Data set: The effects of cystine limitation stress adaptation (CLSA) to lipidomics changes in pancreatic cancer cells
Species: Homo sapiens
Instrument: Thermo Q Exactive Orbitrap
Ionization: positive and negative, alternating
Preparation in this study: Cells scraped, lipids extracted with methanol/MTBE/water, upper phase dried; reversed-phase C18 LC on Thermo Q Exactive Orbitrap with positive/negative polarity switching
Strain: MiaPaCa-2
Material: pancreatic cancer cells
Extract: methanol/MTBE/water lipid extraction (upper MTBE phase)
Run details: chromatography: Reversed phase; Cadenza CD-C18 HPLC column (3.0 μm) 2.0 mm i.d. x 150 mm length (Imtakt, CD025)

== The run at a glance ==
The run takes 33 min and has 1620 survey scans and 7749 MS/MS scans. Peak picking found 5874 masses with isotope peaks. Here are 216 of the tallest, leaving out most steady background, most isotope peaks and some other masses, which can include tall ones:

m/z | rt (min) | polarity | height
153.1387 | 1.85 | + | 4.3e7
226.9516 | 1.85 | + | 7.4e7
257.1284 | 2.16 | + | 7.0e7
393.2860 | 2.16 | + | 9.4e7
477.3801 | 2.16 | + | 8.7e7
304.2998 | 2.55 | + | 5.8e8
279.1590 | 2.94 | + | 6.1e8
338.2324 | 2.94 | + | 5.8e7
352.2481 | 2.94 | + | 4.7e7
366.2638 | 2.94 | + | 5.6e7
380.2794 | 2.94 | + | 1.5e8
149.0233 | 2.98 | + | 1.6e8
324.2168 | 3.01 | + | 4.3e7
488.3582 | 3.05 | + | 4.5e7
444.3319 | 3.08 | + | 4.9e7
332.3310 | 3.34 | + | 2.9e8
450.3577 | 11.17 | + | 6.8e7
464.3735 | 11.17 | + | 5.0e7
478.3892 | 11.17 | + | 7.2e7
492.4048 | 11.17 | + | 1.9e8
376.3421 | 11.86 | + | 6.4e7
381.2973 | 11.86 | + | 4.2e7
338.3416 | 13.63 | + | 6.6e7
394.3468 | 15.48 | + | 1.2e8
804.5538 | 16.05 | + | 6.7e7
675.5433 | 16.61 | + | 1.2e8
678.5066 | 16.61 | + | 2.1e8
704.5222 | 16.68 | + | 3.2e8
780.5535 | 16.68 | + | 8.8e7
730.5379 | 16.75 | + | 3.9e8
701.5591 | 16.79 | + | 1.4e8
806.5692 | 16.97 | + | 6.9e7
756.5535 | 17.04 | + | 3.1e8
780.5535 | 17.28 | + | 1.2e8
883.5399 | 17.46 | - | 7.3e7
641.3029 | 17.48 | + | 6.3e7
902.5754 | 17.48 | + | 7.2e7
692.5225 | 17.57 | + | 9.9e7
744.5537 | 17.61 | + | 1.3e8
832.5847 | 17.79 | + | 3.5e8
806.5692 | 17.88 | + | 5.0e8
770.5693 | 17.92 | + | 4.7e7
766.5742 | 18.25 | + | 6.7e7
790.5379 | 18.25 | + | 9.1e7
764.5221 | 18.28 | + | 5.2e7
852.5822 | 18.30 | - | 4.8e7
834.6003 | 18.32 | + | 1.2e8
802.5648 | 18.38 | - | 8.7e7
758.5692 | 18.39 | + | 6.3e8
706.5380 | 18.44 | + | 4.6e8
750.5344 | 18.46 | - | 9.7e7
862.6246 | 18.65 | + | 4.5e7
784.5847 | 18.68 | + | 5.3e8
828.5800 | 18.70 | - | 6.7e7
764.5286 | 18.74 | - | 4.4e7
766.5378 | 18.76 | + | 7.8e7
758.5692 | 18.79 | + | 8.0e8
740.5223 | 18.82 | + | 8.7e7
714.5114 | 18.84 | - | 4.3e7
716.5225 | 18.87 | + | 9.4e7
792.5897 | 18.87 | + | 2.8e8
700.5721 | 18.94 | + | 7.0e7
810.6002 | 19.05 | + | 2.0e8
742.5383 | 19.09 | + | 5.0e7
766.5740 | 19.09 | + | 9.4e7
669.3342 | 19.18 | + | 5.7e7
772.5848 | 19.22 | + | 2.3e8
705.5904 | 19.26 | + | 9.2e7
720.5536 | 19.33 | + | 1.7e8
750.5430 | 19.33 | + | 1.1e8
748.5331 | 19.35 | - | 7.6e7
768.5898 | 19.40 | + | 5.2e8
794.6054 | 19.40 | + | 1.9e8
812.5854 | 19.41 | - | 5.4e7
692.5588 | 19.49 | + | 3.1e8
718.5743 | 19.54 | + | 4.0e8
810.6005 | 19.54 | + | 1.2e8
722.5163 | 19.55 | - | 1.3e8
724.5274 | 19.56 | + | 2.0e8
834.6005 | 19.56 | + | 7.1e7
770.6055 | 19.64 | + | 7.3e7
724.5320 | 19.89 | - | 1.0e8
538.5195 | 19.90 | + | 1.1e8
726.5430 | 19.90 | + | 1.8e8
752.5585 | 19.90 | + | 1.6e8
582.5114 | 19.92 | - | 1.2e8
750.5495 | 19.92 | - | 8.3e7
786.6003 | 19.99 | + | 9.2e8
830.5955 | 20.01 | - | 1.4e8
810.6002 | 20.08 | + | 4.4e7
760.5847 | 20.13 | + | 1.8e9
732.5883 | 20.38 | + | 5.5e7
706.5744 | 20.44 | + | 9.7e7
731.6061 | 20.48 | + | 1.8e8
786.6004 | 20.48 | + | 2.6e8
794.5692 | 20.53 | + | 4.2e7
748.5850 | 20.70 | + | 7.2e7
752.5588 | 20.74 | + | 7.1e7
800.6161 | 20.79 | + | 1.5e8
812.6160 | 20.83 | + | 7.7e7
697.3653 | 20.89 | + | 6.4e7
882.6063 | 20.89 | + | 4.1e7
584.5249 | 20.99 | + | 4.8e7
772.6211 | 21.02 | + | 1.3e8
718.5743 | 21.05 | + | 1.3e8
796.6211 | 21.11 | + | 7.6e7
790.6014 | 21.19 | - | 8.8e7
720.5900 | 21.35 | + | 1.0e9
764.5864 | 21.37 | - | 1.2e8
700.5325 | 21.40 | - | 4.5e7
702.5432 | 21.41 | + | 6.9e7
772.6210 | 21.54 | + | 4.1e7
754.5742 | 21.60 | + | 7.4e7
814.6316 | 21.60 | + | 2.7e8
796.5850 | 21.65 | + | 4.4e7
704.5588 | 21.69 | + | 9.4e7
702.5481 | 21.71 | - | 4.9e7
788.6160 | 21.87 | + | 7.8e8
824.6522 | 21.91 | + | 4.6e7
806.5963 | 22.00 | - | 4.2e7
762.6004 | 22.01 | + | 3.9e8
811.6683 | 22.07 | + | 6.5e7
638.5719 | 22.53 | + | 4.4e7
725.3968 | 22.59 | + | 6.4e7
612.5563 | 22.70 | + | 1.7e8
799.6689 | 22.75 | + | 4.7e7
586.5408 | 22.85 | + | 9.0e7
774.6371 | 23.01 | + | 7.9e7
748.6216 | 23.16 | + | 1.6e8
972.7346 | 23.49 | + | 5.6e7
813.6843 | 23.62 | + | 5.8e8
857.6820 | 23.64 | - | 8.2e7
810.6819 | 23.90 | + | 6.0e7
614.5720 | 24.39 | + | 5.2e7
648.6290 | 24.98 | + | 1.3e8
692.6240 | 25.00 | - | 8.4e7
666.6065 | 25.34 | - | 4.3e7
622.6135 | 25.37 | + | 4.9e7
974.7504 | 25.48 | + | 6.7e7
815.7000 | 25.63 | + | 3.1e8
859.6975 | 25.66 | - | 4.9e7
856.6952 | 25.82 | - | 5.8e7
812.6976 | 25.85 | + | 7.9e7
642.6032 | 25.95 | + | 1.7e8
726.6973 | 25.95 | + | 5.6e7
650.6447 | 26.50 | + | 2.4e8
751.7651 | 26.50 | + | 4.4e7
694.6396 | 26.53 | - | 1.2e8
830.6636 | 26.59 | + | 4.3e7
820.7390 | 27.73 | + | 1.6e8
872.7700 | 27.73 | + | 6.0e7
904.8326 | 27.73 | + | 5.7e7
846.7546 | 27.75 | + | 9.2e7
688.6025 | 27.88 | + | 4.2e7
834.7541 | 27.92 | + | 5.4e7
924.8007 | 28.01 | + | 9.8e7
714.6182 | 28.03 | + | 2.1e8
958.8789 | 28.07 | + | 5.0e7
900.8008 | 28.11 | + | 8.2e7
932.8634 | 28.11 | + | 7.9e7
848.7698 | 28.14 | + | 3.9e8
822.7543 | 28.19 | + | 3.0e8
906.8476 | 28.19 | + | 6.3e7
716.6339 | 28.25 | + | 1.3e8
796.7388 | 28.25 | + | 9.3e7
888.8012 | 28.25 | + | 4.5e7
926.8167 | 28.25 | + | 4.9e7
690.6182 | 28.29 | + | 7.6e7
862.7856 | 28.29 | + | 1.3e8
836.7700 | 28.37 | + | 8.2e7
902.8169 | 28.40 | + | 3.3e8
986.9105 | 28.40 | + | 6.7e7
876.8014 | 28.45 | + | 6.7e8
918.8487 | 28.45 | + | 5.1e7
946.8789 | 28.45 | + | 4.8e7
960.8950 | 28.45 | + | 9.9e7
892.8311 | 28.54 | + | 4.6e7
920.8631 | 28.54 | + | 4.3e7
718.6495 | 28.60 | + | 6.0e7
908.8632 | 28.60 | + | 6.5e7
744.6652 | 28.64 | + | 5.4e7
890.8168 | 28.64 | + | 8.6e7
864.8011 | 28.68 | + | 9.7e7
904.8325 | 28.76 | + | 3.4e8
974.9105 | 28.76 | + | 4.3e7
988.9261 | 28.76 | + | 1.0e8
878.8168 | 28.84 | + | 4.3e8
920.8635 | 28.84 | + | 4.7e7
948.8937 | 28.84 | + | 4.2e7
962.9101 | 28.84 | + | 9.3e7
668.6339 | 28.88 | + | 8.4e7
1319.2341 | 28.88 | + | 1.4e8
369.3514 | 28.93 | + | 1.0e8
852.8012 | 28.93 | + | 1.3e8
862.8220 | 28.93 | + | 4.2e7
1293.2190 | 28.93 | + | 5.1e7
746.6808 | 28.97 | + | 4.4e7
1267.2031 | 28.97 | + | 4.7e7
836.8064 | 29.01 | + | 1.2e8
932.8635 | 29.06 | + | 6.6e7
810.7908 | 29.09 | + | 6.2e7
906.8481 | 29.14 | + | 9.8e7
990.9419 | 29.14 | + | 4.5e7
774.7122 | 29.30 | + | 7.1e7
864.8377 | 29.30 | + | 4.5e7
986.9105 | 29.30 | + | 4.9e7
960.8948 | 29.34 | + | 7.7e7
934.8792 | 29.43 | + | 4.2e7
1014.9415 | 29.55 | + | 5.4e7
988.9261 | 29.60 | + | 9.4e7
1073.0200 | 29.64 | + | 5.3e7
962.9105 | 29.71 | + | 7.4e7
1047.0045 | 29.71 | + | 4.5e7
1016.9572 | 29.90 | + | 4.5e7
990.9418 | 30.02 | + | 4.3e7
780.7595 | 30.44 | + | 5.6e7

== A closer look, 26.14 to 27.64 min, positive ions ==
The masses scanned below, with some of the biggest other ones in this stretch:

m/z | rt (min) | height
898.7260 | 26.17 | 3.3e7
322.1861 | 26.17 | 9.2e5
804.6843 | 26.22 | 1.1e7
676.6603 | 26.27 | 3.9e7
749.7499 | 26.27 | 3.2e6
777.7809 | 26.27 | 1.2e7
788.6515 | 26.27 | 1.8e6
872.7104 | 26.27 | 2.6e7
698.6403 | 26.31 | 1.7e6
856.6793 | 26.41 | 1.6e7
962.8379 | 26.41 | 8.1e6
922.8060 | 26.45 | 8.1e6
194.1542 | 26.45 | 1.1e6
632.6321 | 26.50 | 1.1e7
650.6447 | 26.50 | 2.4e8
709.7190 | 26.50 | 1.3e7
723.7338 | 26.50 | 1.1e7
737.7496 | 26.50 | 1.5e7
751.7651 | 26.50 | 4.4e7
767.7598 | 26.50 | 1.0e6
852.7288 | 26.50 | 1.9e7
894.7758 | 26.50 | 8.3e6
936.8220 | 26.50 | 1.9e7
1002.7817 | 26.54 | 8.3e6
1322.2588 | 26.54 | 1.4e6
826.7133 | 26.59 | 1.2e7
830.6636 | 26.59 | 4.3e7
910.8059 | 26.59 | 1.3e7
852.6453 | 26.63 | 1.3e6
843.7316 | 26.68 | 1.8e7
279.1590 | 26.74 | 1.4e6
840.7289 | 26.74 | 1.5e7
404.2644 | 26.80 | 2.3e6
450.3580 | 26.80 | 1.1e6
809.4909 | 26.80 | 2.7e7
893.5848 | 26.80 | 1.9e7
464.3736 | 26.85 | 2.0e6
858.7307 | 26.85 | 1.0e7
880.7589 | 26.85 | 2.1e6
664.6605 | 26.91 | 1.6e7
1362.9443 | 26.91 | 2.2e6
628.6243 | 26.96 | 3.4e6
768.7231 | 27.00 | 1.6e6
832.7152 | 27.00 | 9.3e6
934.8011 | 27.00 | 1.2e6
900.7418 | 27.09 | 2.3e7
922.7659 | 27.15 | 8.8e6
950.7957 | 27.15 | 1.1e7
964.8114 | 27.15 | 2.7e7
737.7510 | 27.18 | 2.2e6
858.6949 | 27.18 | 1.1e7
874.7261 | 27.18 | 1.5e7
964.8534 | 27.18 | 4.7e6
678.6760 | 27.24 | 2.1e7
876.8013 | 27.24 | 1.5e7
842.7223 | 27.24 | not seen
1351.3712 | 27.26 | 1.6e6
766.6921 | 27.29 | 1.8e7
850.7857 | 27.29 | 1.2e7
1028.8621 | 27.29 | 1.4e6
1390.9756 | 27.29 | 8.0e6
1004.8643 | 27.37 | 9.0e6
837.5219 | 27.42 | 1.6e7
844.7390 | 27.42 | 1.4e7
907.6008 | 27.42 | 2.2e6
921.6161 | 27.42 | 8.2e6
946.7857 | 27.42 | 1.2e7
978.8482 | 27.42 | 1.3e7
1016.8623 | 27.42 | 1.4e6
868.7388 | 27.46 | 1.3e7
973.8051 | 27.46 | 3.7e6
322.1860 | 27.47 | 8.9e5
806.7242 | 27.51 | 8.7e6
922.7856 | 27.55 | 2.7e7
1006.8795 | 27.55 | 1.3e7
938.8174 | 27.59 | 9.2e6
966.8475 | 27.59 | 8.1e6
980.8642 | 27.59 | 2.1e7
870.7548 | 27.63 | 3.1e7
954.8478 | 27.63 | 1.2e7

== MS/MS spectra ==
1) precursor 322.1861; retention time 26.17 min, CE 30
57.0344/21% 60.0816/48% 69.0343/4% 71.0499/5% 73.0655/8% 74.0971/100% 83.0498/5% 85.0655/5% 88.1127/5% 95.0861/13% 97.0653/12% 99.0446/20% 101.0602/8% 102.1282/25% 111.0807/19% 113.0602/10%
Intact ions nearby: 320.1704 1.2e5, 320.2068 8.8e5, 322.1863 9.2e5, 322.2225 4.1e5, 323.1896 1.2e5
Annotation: Best ion formula, uncertain: C14H28NO7+. (p = 0.76).
Peak assignments: 113.0602 C6H9O2+; 111.0807 C7H11O+; 101.0602 C5H9O2+; 99.0446 C5H7O2+; 97.0653 C6H9O+; 95.0861 C7H11+; 85.0655 C5H9O+; 83.0498 C5H7O+; 73.0655 C4H9O+; 71.0499 C4H7O+; 69.0343 C4H5O+; 57.0344 C3H5O+

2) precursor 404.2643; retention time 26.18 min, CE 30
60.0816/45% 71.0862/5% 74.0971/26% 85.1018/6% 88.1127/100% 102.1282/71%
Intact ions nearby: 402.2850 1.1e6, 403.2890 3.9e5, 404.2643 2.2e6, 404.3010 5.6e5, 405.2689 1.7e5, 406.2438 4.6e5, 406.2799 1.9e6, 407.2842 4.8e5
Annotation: By mass alone: 102.1282 C6H16N+, 88.1127 C5H14N+, 85.1018 C6H13+, 74.0971 C4H12N+.

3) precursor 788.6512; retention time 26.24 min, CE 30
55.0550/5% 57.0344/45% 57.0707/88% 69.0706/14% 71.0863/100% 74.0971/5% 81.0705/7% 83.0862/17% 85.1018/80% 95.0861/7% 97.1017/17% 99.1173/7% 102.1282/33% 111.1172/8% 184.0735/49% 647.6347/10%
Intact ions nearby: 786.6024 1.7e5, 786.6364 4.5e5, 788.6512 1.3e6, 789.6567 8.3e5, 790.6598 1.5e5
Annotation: By mass alone: 111.1172 C8H15+, 102.1282 C6H16N+, 99.1173 C7H15+, 97.1017 C7H13+, 95.0861 C7H11+, 85.1018 C6H13+, 83.0862 C6H11+, 81.0705 C6H9+, 74.0971 C4H12N+, 71.0863 C5H11+, 69.0706 C5H9+.

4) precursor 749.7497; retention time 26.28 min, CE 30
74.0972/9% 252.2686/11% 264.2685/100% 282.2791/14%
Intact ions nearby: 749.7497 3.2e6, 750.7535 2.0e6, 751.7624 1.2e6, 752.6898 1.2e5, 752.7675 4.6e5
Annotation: Best ion formula, uncertain: C48H97N2O3+. (p = 0.69).
Peak assignments: 282.2791 C18H36NO+; 264.2685 C18H34N+; 252.2686 C17H34N+; 74.0972 C4H12N+

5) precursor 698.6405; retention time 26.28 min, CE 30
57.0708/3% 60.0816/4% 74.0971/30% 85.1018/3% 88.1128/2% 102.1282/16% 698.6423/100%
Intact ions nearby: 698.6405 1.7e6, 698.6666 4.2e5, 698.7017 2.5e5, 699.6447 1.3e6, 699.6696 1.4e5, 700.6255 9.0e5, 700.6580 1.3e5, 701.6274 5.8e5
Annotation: Best ion formula, uncertain: C44H85NNaO3+. Another ion of the same compound would help confirm this. (p = 0.84).
Peak assignments: 698.6423 C44H85NNaO3+ precursor; 102.1282 C6H16N+; 88.1128 C5H14N+; 85.1018 C6H13+; 74.0971 C4H12N+; 60.0816 C3H10N+; 57.0708 C4H9+

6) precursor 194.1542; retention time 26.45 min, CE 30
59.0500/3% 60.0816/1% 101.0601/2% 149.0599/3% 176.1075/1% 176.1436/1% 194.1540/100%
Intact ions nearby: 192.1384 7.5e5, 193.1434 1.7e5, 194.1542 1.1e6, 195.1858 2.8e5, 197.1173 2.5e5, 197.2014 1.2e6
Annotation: Best ion formula, uncertain: C12H20NO+.

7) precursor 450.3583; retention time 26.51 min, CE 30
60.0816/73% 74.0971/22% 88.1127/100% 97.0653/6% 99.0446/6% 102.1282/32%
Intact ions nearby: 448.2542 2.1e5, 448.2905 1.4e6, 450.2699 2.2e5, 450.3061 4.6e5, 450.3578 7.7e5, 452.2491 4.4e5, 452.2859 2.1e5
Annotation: Best ion formula, uncertain: C27H48NO4+. This spectrum alone may not be enough to confirm it. (p = 0.60).
Peak assignments: 99.0446 C5H7O2+; 97.0653 C6H9O+

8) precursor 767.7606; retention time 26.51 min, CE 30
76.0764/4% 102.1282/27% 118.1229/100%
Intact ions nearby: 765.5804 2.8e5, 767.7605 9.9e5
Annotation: By mass alone: 118.1229 C6H16NO+, 102.1282 C6H16N+.

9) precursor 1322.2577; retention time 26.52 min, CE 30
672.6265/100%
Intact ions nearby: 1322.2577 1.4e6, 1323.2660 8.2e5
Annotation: Best ion formula, uncertain: C84H166N2NaO6+. Another ion of the same compound would help confirm this. Much of the strong signal is not assigned to this ion.

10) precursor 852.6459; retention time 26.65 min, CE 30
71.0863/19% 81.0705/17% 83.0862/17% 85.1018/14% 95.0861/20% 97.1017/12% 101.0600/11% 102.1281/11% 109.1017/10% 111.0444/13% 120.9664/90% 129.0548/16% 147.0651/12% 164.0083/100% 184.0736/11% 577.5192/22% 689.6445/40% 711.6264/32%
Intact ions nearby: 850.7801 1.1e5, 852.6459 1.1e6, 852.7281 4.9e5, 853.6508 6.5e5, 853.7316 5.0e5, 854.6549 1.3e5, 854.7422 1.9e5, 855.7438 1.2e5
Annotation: Best ion formula, uncertain: C47H92NNaO8P+. (p = 0.75). Likely class: Glycerophospholipids.
Peak assignments: 711.6264 C45H84NaO4+; 164.0083 C2H8NNaO4P+; 147.0651 C6H11O4+; 129.0548 C6H9O3+; 111.0444 C6H7O2+; 109.1017 C8H13+; 102.1281 C6H16N+; 101.0600 C5H9O2+; 97.1017 C7H13+; 95.0861 C7H11+; 85.1018 C6H13+; 83.0862 C6H11+; 81.0705 C6H9+; 71.0863 C5H11+

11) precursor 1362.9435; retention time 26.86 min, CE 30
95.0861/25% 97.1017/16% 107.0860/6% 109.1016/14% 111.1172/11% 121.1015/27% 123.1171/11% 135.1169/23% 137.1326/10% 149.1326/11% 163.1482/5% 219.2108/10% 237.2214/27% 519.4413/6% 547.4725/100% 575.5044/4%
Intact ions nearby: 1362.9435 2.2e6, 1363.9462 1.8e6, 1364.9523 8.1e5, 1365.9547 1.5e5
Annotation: By mass alone: 149.1326 C11H17+, 137.1326 C10H17+, 135.1169 C10H15+, 123.1171 C9H15+, 121.1015 C9H13+, 111.1172 C8H15+, 109.1016 C8H13+, 107.0860 C8H11+, 97.1017 C7H13+, 95.0861 C7H11+.

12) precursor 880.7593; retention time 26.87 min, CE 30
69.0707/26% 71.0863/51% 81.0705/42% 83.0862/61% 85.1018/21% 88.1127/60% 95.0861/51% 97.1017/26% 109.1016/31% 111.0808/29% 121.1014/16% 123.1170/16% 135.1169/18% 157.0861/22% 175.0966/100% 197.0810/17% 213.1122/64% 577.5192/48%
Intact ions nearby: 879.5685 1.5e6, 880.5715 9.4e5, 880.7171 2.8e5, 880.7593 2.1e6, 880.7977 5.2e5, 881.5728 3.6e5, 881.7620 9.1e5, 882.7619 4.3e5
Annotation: Best ion formula, uncertain: C53H102NO8+. This spectrum alone may not be enough to confirm it. (p = 0.80).
Peak assignments: 577.5192 C37H69O4+; 213.1122 C11H17O4+; 197.0810 C10H13O4+; 175.0966 C8H15O4+; 157.0861 C8H13O3+; 135.1169 C10H15+; 123.1170 C9H15+; 121.1014 C9H13+; 111.0808 C7H11O+; 109.1016 C8H13+; 97.1017 C7H13+; 95.0861 C7H11+; 85.1018 C6H13+; 83.0862 C6H11+; 81.0705 C6H9+; 71.0863 C5H11+; 69.0707 C5H9+

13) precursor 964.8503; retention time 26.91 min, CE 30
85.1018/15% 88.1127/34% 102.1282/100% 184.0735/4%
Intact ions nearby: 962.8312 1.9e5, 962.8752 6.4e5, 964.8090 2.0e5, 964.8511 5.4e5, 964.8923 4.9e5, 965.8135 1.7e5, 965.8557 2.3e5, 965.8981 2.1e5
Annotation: By mass alone: 102.1282 C6H16N+, 88.1127 C5H14N+, 85.1018 C6H13+. The spectrum may be mixed.

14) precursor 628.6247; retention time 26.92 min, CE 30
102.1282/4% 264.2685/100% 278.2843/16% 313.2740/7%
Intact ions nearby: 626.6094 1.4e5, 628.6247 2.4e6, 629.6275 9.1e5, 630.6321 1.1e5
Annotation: Precursor ion composition C39H82NO4+; no structure assigned.
Peak assignments: 313.2740 C19H37O3+; 278.2843 C19H36N+; 264.2685 C18H34N+

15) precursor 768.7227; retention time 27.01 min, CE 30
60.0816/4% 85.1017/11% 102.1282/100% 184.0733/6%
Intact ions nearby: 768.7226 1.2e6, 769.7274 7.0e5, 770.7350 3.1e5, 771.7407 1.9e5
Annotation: By mass alone: 102.1282 C6H16N+, 85.1017 C6H13+.

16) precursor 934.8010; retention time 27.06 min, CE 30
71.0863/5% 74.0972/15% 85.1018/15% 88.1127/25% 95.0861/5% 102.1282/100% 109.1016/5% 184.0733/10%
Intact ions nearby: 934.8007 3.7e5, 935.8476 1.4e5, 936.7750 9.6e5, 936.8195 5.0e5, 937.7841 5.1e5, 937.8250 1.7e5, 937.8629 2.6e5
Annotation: By mass alone: 102.1282 C6H16N+, 95.0861 C7H11+, 88.1127 C5H14N+, 85.1018 C6H13+, 74.0972 C4H12N+.

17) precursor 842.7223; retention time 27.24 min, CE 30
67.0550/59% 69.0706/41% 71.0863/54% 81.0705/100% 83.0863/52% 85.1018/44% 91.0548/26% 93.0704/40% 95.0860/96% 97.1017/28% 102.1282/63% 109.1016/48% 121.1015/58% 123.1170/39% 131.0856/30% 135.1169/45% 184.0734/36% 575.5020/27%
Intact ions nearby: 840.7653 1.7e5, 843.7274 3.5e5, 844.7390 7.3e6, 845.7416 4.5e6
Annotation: By mass alone: 135.1169 C10H15+, 131.0856 C10H11+, 123.1170 C9H15+, 121.1015 C9H13+, 109.1016 C8H13+, 102.1282 C6H16N+, 97.1017 C7H13+, 95.0860 C7H11+, 93.0704 C7H9+, 91.0548 C7H7+, 85.1018 C6H13+, 83.0863 C6H11+, 81.0705 C6H9+, 71.0863 C5H11+, 69.0706 C5H9+, 67.0550 C5H7+.

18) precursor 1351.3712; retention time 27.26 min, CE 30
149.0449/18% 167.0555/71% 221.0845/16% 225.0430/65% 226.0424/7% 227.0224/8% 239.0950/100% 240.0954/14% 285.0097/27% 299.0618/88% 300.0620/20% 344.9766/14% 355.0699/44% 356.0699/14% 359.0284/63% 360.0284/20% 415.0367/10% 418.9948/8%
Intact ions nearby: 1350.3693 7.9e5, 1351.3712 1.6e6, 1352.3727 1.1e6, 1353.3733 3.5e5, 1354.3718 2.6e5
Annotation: Likely siloxane background ion. (p = 0.95)

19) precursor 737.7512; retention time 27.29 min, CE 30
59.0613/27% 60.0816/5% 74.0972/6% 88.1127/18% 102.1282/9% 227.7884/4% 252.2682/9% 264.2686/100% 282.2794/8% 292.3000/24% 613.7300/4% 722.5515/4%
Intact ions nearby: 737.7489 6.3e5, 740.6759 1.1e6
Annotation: By mass alone: 102.1282 C6H16N+, 88.1127 C5H14N+, 74.0972 C4H12N+. Formula candidates: C47H97N2O3+, score 0.42.

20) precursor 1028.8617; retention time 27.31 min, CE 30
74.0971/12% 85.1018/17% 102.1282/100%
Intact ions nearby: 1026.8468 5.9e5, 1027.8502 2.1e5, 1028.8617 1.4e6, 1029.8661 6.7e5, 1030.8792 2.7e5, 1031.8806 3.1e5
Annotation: By mass alone: 102.1282 C6H16N+, 85.1018 C6H13+, 74.0971 C4H12N+.

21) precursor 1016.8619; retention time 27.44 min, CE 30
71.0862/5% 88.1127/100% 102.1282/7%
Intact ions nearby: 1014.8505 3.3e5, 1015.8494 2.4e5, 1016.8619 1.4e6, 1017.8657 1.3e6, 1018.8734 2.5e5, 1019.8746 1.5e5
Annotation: By mass alone: 102.1282 C6H16N+, 88.1127 C5H14N+.

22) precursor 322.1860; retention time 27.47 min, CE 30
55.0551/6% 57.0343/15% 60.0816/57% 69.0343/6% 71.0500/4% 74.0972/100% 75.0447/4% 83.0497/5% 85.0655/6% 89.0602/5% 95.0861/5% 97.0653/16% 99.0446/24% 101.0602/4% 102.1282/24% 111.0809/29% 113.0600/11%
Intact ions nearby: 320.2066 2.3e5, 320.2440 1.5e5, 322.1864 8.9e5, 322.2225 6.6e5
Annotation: Best ion formula, uncertain: C14H28NO7+. (p = 0.76).
Peak assignments: 113.0600 C6H9O2+; 111.0809 C7H11O+; 101.0602 C5H9O2+; 99.0446 C5H7O2+; 97.0653 C6H9O+; 95.0861 C7H11+; 89.0602 C4H9O2+; 85.0655 C5H9O+; 83.0497 C5H7O+; 75.0447 C3H7O2+; 71.0500 C4H7O+; 69.0343 C4H5O+; 57.0343 C3H5O+; 55.0551 C4H7+

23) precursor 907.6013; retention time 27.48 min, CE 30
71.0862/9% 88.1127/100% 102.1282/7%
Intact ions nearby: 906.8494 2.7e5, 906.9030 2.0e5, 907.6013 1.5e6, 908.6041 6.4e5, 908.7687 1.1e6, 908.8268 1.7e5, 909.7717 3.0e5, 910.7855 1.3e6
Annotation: By mass alone: 102.1282 C6H16N+, 88.1127 C5H14N+, 71.0862 C5H11+.

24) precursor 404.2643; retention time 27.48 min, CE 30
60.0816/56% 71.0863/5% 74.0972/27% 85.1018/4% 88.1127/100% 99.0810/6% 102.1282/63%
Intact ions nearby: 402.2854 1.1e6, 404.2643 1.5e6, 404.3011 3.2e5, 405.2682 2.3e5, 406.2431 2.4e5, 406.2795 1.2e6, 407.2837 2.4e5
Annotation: By mass alone: 102.1282 C6H16N+, 99.0810 C6H11O+, 88.1127 C5H14N+, 74.0972 C4H12N+, 71.0863 C5H11+.

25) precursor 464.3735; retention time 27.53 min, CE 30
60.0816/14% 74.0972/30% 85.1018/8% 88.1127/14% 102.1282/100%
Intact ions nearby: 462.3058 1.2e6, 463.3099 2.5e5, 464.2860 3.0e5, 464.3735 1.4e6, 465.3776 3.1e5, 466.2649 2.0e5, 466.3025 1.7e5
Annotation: Level 4: C28H50NO4+.
Peak assignments: 102.1282 C6H16N+; 88.1127 C5H14N+; 85.1018 C6H13+; 74.0972 C4H12N+; 60.0816 C3H10N+

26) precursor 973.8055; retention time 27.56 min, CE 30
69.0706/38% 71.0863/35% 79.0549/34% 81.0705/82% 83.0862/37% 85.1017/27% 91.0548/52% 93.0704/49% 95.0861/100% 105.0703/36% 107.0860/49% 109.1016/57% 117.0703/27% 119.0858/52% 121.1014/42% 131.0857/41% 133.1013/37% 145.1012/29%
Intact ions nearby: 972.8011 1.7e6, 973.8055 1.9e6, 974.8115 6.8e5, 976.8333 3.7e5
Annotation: Best ion formula, uncertain: C63H106NO6+.

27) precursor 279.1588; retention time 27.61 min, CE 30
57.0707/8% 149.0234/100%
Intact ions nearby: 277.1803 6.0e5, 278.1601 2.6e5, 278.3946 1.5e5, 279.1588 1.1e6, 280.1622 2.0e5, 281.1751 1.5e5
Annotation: Likely formula C16H22O4 ([M+H]+, ion C16H23O4+). (p = 0.99). Likely class: Benzene and substituted derivatives.
Peak assignments: 149.0234 C8H5O3+; 57.0707 C4H9+

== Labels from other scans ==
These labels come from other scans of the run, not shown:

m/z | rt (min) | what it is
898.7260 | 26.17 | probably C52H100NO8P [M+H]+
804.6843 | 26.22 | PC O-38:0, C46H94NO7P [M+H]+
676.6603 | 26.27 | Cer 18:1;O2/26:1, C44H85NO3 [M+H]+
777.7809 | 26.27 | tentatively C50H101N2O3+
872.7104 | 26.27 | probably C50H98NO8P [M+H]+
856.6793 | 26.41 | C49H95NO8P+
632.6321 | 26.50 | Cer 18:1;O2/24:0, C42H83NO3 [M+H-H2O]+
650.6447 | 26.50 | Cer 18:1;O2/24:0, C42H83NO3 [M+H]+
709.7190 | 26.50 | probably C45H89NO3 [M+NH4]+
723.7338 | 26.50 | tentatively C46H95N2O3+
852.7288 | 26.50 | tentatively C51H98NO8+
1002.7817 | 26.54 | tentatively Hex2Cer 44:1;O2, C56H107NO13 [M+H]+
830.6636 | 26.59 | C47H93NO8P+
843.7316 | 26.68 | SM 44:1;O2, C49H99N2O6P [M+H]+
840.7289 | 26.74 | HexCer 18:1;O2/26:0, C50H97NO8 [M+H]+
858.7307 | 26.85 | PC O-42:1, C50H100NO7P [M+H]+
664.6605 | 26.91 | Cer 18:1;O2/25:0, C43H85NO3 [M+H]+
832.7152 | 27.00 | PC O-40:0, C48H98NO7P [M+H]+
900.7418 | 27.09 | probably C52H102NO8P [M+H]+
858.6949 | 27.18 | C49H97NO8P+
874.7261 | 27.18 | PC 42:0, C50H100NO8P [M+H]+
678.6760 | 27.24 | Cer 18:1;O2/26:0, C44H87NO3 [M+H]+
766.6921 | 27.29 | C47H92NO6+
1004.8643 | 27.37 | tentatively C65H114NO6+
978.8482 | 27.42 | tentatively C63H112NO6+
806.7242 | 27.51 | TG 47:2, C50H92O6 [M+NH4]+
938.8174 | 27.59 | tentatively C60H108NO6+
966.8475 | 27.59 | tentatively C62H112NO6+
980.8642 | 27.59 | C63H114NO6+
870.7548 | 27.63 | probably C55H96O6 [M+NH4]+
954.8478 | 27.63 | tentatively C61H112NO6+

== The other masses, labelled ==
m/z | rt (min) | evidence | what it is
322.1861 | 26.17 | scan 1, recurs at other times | tentatively C14H28NO7+ (perhaps background, or a peak's tail)
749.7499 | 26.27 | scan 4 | tentatively C48H97N2O3+
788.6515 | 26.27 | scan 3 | not assigned
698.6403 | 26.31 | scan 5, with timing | probably [M+Na]+ of the molecule that gives 676.6603 (Cer 18:1;O2/26:1)
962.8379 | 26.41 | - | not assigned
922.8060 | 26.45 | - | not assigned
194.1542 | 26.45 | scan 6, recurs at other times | tentatively C12H20NO+ (perhaps background, or a peak's tail)
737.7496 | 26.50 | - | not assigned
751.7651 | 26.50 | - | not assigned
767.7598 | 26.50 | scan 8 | not assigned
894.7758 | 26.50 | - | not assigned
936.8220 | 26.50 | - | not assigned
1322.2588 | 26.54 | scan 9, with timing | probably [2M+Na]+ of the molecule that gives 632.6321 (Cer 18:1;O2/24:0)
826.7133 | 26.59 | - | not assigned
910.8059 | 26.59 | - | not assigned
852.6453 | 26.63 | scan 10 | tentatively C47H92NNaO8P+
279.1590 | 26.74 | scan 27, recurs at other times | probably C16H22O4 [M+H]+ (perhaps background, or a peak's tail)
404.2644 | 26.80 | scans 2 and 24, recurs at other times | not assigned (perhaps background, or a peak's tail)
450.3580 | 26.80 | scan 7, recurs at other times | tentatively C27H48NO4+ (perhaps background, or a peak's tail)
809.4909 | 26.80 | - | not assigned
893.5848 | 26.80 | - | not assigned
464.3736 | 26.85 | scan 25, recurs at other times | C28H50NO4+ (perhaps background, or a peak's tail)
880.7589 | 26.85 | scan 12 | tentatively C53H102NO8+
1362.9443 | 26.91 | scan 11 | not assigned
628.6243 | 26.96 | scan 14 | C39H82NO4+
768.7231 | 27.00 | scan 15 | not assigned
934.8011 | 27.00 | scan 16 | not assigned
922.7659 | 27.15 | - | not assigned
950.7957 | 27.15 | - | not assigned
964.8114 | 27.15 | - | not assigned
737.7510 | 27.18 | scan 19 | not assigned
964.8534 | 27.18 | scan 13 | not assigned
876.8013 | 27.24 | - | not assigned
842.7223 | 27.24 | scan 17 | not assigned
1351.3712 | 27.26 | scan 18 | probably a siloxane background ion
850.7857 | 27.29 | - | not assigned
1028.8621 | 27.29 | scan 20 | not assigned
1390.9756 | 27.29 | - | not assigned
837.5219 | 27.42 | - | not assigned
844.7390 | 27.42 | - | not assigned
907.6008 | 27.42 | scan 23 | not assigned
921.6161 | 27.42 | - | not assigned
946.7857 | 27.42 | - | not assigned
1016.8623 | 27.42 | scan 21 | not assigned
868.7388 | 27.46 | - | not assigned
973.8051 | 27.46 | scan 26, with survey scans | probably an isotope peak of 972.8018
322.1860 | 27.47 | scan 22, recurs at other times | tentatively C14H28NO7+ (perhaps background, or a peak's tail)
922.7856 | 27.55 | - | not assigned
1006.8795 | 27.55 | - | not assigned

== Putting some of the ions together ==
- At 26.27 min, 2 masses probably come from one molecule, Cer 18:1;O2/26:1 (C44H85NO3): 676.6603 [M+H]+ and 698.6403 [M+Na]+.
- At 26.50 min, 2 masses probably come from one molecule, Cer 18:1;O2/24:0 (C42H83NO3): 632.6321 [M+H-H2O]+ and 1322.2588 [2M+Na]+.